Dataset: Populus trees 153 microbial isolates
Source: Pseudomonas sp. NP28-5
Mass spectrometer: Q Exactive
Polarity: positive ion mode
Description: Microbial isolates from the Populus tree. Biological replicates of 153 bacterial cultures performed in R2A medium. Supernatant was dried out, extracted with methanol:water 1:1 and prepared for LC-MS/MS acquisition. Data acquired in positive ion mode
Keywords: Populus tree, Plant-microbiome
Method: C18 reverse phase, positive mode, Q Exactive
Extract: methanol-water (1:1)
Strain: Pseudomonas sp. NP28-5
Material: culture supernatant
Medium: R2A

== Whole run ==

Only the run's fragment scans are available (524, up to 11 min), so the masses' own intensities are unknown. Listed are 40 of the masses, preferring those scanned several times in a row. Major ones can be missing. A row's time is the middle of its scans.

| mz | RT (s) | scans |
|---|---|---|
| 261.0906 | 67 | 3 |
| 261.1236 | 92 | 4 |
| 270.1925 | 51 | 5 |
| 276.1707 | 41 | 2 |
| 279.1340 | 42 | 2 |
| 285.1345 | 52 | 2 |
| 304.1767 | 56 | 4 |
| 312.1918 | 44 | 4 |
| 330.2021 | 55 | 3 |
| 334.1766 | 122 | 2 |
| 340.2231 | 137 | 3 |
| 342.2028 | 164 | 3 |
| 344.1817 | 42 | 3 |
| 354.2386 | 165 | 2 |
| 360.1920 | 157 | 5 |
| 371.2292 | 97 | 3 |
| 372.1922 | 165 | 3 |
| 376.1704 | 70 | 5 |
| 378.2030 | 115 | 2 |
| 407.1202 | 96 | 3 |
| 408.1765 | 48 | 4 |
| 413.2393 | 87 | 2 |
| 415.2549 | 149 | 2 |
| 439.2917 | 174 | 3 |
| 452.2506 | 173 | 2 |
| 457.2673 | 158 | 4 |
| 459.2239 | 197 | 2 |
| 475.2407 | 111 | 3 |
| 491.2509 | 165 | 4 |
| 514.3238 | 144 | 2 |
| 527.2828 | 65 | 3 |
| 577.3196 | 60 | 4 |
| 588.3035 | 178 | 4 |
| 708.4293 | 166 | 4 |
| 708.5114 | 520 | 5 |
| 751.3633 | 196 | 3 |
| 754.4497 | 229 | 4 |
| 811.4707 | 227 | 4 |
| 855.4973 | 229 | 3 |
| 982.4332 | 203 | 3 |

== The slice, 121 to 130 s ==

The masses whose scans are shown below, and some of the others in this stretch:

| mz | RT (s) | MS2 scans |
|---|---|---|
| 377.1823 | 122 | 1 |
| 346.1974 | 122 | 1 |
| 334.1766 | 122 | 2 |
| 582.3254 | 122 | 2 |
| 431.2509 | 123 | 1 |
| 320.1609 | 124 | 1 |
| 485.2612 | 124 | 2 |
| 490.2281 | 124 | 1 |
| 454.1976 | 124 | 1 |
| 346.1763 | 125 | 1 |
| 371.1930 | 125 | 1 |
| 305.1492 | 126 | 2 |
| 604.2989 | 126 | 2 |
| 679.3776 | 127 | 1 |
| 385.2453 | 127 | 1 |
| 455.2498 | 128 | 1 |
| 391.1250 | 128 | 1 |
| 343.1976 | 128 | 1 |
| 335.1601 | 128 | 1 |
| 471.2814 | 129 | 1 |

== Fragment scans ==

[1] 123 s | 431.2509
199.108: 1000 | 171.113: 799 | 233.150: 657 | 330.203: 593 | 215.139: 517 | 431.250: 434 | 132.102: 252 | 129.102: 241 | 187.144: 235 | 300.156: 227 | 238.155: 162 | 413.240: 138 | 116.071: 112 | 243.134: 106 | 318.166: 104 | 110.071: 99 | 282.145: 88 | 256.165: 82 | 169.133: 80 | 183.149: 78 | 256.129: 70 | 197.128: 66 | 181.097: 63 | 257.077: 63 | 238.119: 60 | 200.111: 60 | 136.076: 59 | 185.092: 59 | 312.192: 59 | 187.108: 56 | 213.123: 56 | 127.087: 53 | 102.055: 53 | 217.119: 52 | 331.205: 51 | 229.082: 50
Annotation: Likely formula C19H34N4O7 ([M+H]+, ion C19H35N4O7+). (p = 1.00).
Peak formulas, by exact mass: 431.250 = precursor; 413.240 = C19H33N4O6+ (H2O lost); 330.203 = C15H28N3O5+ (C4H7NO2 lost); 318.166 = C13H24N3O6+ (C6H11NO lost); 312.192 = C15H26N3O4+ (C4H9NO3 lost); 300.156 = C13H22N3O5+ (C6H13NO2 lost); 282.145 = C13H20N3O4+ (C6H15NO3 lost); 257.077 = C10H13N2O6+ (C9H22N2O lost); 256.165 = C12H22N3O3+ (C7H13NO4 lost); 256.129 = C11H18N3O4+ (C8H17NO3 lost); 243.134 = C11H19N2O4+ (C8H16N2O3 lost); 238.155 = C12H20N3O2+ (C7H15NO5 lost); 238.119 = C11H16N3O3+ (C8H19NO4 lost); 233.150 = C10H21N2O4+ (C9H14N2O3 lost); 229.082 = C9H13N2O5+; 217.119 = C9H17N2O4+; 215.139 = C10H19N2O3+; 213.123 = C10H17N2O3+; 199.108 = C9H15N2O3+; 197.128 = C10H17N2O2+; 187.144 = C9H19N2O2+; 187.108 = C8H15N2O3+; 185.092 = C8H13N2O3+; 183.149 = C10H19N2O+; 181.097 = C9H13N2O2+; 171.113 = C8H15N2O2+; 169.133 = C9H17N2O+; 136.076 = C8H10NO+; 132.102 = C6H14NO2+; 127.087 = C6H11N2O+; 116.071 = C5H10NO2+; 110.071 = C5H8N3+; 102.055 = C4H8NO2+

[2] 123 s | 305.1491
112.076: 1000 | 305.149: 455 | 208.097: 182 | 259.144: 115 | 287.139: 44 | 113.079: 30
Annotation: Likely formula C16H20N2O4 ([M+H]+, ion C16H21N2O4+). (p = 0.97).
Peak formulas, by exact mass: 305.149 = precursor; 287.139 = C16H19N2O3+ (H2O lost); 259.144 = C15H19N2O2+ (CH2O2 lost); 208.097 = C11H14NO3+ (C5H7NO lost); 112.076 = C6H10NO+ (C10H11NO3 lost)
Possible structures for C16H20N2O4 [M+H]+ (probability): 0.23 CC(=O)N1CCCC1C(=O)NC(Cc1ccccc1)C(=O)O; 0.04 CC(=O)NC(Cc1ccccc1)C(=O)N1CCCC1C(=O)O; 0.73 something else

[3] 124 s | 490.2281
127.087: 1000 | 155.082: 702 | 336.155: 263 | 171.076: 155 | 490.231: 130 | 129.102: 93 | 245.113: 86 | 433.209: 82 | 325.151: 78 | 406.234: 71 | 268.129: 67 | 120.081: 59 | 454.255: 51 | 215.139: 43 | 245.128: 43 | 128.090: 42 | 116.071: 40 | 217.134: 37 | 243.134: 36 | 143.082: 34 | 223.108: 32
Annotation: Likely formula C23H31N5O7 ([M+H]+, ion C23H32N5O7+). (p = 0.98). Class: Polypeptides.
Peak formulas, by exact mass: 490.231 = precursor; 433.209 = C21H29N4O6+ (C2H3NO lost); 406.234 = C21H32N3O5+ (C2N2O2 lost); 336.155 = C16H22N3O5+ (C7H10N2O2 lost); 325.151 = C14H21N4O5+ (C9H11NO2 lost); 268.129 = C12H18N3O4+; 245.128 = C14H17N2O2+; 245.113 = C10H17N2O5+; 215.139 = C10H19N2O3+; 171.076 = C7H11N2O3+; 155.082 = C7H11N2O2+; 127.087 = C6H11N2O+; 120.081 = C8H10N+; 116.071 = C5H10NO2+
Possible structures for C23H31N5O7 [M+H]+ (probability): 0.19 NCC(=O)N1CCCC1C(=O)N1CC(O)CC1C(=O)NCC(=O)NC(Cc1ccccc1)C(=O)O (in silico); 0.81 something else

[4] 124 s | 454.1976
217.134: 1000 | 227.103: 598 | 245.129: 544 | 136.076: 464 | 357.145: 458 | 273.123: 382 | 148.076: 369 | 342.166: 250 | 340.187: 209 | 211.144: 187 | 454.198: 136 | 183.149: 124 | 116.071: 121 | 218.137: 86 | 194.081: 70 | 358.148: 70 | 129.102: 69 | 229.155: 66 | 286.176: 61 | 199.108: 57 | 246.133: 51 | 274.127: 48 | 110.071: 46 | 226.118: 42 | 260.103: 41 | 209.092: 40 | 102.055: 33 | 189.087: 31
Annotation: Likely formula C24H27N3O6 ([M+H]+, ion C24H28N3O6+). (p = 0.94).
Peak formulas, by exact mass: 454.198 = precursor; 357.145 = C19H21N2O5+ (C5H7NO lost); 273.123 = C15H17N2O3+ (C9H11NO3 lost); 260.103 = C13H14N3O3+ (C11H14O3 lost); 245.129 = C14H17N2O2+; 229.155 = C11H21N2O3+; 227.103 = C10H15N2O4+; 226.118 = C10H16N3O3+; 217.134 = C13H17N2O+; 211.144 = C11H19N2O2+; 199.108 = C9H15N2O3+; 194.081 = C10H12NO3+; 183.149 = C10H19N2O+; 148.076 = C9H10NO+; 136.076 = C8H10NO+; 116.071 = C5H10NO2+; 110.071 = C5H8N3+

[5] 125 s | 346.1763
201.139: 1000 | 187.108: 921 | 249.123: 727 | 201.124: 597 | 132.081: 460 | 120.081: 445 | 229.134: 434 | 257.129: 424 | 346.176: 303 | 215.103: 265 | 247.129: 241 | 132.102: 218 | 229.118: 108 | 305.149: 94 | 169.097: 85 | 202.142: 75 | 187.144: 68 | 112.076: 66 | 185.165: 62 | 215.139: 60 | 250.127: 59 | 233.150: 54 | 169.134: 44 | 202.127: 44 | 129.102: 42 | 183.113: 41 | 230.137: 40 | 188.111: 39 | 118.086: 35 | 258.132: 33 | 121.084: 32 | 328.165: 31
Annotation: Ion formula probably C18H24N3O4+. Another ion of the same compound would help confirm this. (p = 0.79).
Peak formulas, by exact mass: 346.176 = precursor; 305.149 = C16H21N2O4+ (C2H3N lost); 257.129 = C15H17N2O2+ (C3H7NO2 lost); 249.123 = C13H17N2O3+ (C5H7NO lost); 229.134 = C14H17N2O+ (C4H7NO3 lost); 229.118 = C10H17N2O4+ (C8H7N lost); 215.139 = C10H19N2O3+ (C8H5NO lost); 215.103 = C9H15N2O4+ (C9H9N lost); 201.139 = C13H17N2+ (C5H7NO4 lost); 201.124 = C9H17N2O3+ (C9H7NO lost); 187.144 = C9H19N2O2+ (C9H5NO2 lost); 187.108 = C8H15N2O3+ (C10H9NO lost); 183.113 = C9H15N2O2+ (C9H9NO2 lost); 169.134 = C9H17N2O+ (C9H7NO3 lost); 169.097 = C8H13N2O2+ (C10H11NO2 lost); 132.102 = C6H14NO2+; 132.081 = C9H10N+; 120.081 = C8H10N+; 112.076 = C6H10NO+

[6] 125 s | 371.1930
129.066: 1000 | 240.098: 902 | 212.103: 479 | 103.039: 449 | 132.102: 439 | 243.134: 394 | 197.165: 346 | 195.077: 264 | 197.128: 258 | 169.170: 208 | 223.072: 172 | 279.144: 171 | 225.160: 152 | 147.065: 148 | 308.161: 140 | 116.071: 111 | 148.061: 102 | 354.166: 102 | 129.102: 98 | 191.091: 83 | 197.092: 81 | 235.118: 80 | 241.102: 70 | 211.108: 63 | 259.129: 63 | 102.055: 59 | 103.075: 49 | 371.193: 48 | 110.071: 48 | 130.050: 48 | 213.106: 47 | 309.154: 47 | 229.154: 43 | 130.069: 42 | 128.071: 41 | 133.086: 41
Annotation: Likely formula C16H26N4O6 ([M+H]+, ion C16H27N4O6+). (p = 0.77).
Peak formulas, by exact mass: 371.193 = precursor; 354.166 = C16H24N3O6+ (NH3 lost); 308.161 = C15H22N3O4+ (CH5NO2 lost); 259.129 = C11H19N2O5+ (C5H8N2O lost); 243.134 = C11H19N2O4+ (C5H8N2O2 lost); 240.098 = C10H14N3O4+ (C6H13NO2 lost); 235.118 = C10H19O6+ (C6H8N4 lost); 229.154 = C11H21N2O3+ (C5H6N2O3 lost); 225.160 = C12H21N2O2+ (C4H6N2O4 lost); 223.072 = C10H11N2O4+ (C6H16N2O2 lost); 212.103 = C9H14N3O3+ (C7H13NO3 lost); 211.108 = C10H15N2O3+ (C6H12N2O3 lost); 197.165 = C11H21N2O+ (C5H6N2O5 lost); 197.128 = C10H17N2O2+ (C6H10N2O4 lost); 197.092 = C9H13N2O3+ (C7H14N2O3 lost); 195.077 = C9H11N2O3+ (C7H16N2O3 lost); 191.091 = C8H15O5+ (C8H12N4O lost); 169.170 = C10H21N2+; 148.061 = C5H10NO4+; 147.065 = C6H11O4+; 133.086 = C6H13O3+; 132.102 = C6H14NO2+; 130.050 = C5H8NO3+; 129.066 = C5H9N2O2+; 128.071 = C6H10NO2+; 116.071 = C5H10NO2+; 110.071 = C5H8N3+; 103.075 = C5H11O2+; 103.039 = C4H7O3+; 102.055 = C4H8NO2+

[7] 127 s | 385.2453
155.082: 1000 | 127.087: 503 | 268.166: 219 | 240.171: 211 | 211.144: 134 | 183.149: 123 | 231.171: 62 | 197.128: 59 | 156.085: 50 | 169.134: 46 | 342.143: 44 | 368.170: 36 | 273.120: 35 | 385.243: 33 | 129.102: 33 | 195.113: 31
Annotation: Likely formula C18H32N4O5 ([M+H]+, ion C18H33N4O5+). (p = 0.99).
Peak formulas, by exact mass: 385.243 = precursor; 268.166 = C13H22N3O3+ (C5H11NO2 lost); 240.171 = C12H22N3O2+ (C6H11NO3 lost); 231.171 = C11H23N2O3+ (C7H10N2O2 lost); 211.144 = C11H19N2O2+ (C7H14N2O3 lost); 197.128 = C10H17N2O2+ (C8H16N2O3 lost); 183.149 = C10H19N2O+; 169.134 = C9H17N2O+; 155.082 = C7H11N2O2+; 127.087 = C6H11N2O+

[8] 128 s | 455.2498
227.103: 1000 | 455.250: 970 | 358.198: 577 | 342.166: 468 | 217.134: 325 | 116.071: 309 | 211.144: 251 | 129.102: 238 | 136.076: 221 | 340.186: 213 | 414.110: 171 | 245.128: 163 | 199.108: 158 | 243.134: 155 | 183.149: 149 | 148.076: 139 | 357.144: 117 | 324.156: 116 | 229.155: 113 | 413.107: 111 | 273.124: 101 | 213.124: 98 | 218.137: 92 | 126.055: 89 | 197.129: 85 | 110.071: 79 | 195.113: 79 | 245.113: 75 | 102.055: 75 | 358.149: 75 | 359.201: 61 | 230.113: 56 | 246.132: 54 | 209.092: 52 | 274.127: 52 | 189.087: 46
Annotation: Likely formula C21H34N4O7 ([M+H]+, ion C21H35N4O7+). (p = 0.98).
Peak formulas, by exact mass: 455.250 = precursor; 358.198 = C16H28N3O6+ (C5H7NO lost); 342.166 = C15H24N3O6+ (C6H11NO lost); 340.186 = C16H26N3O5+ (C5H9NO2 lost); 324.156 = C15H22N3O5+ (C6H13NO2 lost); 245.128 = C14H17N2O2+; 245.113 = C10H17N2O5+; 243.134 = C11H19N2O4+; 230.113 = C9H16N3O4+; 229.155 = C11H21N2O3+; 227.103 = C10H15N2O4+; 217.134 = C13H17N2O+; 213.124 = C10H17N2O3+; 211.144 = C11H19N2O2+; 209.092 = C10H13N2O3+; 199.108 = C9H15N2O3+; 197.129 = C10H17N2O2+; 195.113 = C10H15N2O2+; 189.087 = C7H13N2O4+; 183.149 = C10H19N2O+; 148.076 = C9H10NO+; 136.076 = C8H10NO+; 126.055 = C6H8NO2+; 116.071 = C5H10NO2+; 110.071 = C5H8N3+; 102.055 = C4H8NO2+

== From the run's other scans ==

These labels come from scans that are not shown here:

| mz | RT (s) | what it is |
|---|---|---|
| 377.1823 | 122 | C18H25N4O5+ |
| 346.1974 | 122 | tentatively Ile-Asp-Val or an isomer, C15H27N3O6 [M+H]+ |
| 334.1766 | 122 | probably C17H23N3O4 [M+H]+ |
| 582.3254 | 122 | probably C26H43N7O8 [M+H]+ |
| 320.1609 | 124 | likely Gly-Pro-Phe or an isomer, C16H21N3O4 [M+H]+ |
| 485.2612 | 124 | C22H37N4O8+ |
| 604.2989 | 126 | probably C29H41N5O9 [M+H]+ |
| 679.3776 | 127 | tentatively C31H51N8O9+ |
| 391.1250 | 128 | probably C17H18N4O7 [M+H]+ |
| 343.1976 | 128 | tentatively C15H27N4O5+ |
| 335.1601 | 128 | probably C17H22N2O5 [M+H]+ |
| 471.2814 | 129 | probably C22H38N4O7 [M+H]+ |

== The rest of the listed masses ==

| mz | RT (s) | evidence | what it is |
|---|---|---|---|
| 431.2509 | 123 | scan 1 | probably C19H34N4O7 [M+H]+ |
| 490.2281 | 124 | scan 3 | probably C23H31N5O7 [M+H]+ |
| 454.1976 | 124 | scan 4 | probably C24H27N3O6 [M+H]+ |
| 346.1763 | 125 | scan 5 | tentatively C18H24N3O4+ |
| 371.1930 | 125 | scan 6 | probably C16H26N4O6 [M+H]+ |
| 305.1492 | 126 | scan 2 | probably C16H20N2O4 [M+H]+ |
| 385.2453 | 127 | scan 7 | probably C18H32N4O5 [M+H]+ |
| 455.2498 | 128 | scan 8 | probably C21H34N4O7 [M+H]+ |